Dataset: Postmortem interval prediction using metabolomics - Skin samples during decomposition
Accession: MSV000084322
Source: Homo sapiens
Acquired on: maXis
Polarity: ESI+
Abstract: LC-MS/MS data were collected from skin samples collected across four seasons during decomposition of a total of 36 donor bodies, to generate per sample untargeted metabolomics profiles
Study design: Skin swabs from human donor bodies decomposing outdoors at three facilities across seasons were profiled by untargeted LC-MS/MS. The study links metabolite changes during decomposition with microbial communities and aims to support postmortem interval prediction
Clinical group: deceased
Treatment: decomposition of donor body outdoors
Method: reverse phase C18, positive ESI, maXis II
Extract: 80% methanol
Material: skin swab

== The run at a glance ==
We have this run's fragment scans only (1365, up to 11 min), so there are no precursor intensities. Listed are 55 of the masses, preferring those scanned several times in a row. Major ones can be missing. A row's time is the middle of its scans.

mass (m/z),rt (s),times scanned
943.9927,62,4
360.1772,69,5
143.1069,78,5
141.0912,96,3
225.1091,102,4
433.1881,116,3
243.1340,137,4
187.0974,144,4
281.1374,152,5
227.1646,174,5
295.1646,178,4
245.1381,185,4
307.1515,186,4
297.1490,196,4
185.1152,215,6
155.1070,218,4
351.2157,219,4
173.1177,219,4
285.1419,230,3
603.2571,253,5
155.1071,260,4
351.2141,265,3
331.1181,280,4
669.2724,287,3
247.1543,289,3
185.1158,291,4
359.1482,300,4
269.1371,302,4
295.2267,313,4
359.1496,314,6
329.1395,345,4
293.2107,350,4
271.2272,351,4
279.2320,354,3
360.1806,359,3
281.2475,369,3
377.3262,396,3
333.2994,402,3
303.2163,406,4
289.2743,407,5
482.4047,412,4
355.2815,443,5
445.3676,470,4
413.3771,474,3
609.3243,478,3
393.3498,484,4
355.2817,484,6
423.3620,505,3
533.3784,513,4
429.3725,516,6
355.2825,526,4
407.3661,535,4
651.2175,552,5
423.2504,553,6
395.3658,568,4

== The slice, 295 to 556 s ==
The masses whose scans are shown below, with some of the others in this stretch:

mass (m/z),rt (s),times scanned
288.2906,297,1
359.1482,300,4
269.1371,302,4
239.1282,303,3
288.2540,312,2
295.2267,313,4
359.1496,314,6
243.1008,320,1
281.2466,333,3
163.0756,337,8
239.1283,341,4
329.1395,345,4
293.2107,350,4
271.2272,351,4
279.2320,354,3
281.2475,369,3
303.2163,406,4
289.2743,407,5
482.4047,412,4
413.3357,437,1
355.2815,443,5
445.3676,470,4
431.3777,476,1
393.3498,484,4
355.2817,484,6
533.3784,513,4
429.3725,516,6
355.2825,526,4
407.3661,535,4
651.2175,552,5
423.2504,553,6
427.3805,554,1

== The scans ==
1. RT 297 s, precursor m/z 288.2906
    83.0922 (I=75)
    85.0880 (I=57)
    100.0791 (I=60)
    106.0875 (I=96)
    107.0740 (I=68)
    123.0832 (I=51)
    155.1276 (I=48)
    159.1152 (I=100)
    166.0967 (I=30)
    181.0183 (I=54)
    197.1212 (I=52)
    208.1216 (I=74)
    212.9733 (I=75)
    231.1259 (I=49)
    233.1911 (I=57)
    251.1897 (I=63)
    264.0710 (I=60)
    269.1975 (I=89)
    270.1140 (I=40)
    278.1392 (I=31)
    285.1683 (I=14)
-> Tentative composition C17H38NO2+. A better scan would help confirm this. Some main peaks are unassigned, so the spectrum may be mixed.

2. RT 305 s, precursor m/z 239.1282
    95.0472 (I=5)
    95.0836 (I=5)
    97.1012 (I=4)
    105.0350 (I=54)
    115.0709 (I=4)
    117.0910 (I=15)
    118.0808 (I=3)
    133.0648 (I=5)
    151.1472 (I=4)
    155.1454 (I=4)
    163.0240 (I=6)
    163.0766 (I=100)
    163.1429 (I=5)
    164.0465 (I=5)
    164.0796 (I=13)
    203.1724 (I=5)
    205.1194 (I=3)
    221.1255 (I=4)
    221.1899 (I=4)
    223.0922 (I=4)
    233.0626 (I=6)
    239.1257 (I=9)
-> C13H19O4+; most likely C13H18O4 as [M+H]+. No structure assigned. Likely class: Benzene and substituted derivatives.
Peaks:
  239.1257 = C13H19O4+ precursor
  163.0766 = C10H11O2+
  133.0648 = C9H9O+
  117.0910 = C6H13O2+
  105.0350 = C7H5O+

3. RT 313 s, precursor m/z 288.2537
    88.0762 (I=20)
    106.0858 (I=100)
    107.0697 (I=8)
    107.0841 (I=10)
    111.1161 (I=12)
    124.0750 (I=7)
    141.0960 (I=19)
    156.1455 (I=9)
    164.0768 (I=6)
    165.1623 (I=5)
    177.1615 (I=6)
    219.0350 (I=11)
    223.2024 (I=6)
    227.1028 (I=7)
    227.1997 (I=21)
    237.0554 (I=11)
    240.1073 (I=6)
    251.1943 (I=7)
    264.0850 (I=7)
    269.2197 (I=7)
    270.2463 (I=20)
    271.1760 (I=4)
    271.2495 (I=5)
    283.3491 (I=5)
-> Lauryl diethanolamide, CCCCCCCCCCCC(=O)N(CCO)CCO or a close isomer (C16H33NO3, [M+H]+). Likely class: Fatty Acyls.
Possible structures for C16H33NO3 [M+H]+ (probability):
  44% Lauryl diethanolamide, CCCCCCCCCCCC(=O)N(CCO)CCO
  56% none of these
Peaks:
  227.1997 = C14H27O2+
  124.0750 = C7H10NO+
  111.1161 = C8H15+
  107.0841 = C8H11+
  107.0697 = C4H11O3+
  106.0858 = C4H12NO2+
  88.0762 = C4H10NO+

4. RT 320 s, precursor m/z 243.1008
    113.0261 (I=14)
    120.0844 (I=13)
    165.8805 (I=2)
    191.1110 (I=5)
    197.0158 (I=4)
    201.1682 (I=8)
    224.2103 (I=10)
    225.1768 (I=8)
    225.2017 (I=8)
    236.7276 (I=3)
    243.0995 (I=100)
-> Tentative composition C13H16NaO3+. Another ion of the same compound would help confirm this.

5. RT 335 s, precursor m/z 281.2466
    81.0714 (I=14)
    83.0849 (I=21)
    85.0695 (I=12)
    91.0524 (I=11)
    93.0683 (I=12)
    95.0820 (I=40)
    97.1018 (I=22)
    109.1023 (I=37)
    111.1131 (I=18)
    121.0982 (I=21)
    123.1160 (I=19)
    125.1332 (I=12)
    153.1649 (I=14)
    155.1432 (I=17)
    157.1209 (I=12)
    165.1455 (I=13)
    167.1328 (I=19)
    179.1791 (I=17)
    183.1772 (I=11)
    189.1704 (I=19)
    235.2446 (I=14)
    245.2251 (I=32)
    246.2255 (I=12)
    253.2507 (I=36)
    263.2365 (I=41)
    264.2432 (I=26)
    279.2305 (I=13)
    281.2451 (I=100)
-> Ion formula C18H33O2+; adduct and structure open.
Peaks:
  281.2451 = C18H33O2+ precursor
  263.2365 = C18H31O+
  253.2507 = C17H33O+
  245.2251 = C18H29+
  235.2446 = C17H31+
  179.1791 = C13H23+
  157.1209 = C9H17O2+
  155.1432 = C10H19O+
  153.1649 = C11H21+
  125.1332 = C9H17+
  123.1160 = C9H15+
  109.1023 = C8H13+
  97.1018 = C7H13+
  93.0683 = C7H9+
  83.0849 = C6H11+
  81.0714 = C6H9+

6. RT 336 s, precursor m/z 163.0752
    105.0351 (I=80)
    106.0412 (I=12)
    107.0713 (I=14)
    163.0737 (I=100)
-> Ion formula C10H11O2+; adduct and structure open. Possibly formed in the source.
Peaks:
  163.0737 = C10H11O2+ precursor
  105.0351 = C7H5O+

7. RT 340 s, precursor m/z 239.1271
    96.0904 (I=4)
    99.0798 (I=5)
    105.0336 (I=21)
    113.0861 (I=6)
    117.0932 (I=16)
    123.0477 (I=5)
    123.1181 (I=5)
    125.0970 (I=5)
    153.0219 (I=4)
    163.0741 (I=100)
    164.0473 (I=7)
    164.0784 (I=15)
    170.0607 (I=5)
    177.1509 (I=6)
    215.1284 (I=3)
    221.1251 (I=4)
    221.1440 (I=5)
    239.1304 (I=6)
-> C13H19O4+; most likely C13H18O4 as [M+H]+. No structure assigned. Likely class: Benzene and substituted derivatives.
Peaks:
  239.1304 = C13H19O4+ precursor
  163.0741 = C10H11O2+
  125.0970 = C8H13O+
  123.1181 = C9H15+
  105.0336 = C7H5O+
  99.0798 = C6H11O+

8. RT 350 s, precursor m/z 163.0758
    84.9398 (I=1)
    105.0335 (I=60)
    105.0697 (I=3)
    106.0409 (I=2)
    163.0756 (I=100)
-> Ion formula C10H11O2+; adduct and structure open. Possibly formed in the source.
Peaks:
  163.0756 = C10H11O2+ precursor
  105.0697 = C8H9+
  105.0335 = C7H5O+

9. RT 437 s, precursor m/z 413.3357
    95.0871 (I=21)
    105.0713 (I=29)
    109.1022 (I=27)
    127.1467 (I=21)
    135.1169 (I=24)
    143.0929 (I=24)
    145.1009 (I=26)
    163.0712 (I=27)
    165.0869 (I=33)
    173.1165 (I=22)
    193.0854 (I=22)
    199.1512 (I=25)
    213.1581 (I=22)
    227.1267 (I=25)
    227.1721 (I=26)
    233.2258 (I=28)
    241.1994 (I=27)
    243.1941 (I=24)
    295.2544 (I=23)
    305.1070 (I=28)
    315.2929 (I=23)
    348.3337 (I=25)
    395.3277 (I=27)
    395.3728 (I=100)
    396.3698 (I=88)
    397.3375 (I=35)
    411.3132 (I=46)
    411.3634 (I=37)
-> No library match. No formula scored well. Neutral losses: H2O to 395.3277. Small ions: 127.1467 C9H19+, 109.1022 C8H13+, 95.0871 C7H11+.

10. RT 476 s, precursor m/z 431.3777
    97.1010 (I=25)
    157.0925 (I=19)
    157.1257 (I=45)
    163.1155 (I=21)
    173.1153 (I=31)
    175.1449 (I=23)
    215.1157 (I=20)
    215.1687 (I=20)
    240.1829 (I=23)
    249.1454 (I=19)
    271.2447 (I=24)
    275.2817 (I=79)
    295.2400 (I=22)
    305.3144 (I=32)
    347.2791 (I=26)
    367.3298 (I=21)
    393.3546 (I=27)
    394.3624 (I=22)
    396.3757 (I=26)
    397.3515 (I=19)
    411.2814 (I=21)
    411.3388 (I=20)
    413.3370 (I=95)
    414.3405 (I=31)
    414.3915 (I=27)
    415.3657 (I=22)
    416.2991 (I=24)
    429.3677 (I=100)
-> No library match. No formula scored well. Small ions: 97.1010 C7H13+.

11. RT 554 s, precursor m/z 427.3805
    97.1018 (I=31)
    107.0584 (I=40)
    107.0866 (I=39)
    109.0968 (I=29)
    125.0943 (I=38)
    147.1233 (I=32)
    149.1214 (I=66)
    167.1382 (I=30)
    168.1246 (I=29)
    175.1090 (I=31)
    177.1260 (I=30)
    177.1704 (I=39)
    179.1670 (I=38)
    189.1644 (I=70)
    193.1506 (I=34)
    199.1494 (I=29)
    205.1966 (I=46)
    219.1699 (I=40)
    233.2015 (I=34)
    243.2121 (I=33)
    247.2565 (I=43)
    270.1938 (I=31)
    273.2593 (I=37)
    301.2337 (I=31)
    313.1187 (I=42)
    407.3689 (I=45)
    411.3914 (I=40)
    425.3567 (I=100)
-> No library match. No formula scored well. Small ions: 147.1233 C5H15N4O+, 107.0866 C8H11+, 97.1018 C7H13+.

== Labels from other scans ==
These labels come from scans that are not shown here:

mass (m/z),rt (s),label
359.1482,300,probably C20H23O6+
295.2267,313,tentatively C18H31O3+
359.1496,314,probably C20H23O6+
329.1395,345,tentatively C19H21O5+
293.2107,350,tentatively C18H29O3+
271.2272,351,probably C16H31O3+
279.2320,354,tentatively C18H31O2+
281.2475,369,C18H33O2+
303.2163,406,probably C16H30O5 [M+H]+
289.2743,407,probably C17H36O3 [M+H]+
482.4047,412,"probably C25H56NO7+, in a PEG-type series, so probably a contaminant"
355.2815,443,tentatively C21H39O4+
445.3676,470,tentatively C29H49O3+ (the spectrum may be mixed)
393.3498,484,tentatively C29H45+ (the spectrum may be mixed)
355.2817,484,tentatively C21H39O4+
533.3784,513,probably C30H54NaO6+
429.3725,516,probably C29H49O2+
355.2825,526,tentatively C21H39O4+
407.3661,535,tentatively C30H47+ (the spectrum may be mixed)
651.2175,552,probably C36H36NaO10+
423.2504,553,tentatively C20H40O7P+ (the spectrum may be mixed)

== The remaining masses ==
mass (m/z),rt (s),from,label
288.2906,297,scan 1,tentatively C17H38NO2+ (the spectrum may be mixed)
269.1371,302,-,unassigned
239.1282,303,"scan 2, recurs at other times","probably C13H18O4 [M+H]+ (perhaps background, or a peak's tail)"
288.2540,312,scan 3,"Lauryl diethanolamide or an isomer, C16H33NO3 [M+H]+, usually a lab contaminant"
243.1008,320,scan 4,tentatively C13H16NaO3+
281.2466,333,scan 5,C18H33O2+
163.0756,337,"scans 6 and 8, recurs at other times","C10H11O2+ (perhaps background, or a peak's tail)"
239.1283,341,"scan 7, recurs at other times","probably C13H18O4 [M+H]+ (perhaps background, or a peak's tail)"
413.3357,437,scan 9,unassigned
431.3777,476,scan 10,unassigned
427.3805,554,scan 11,unassigned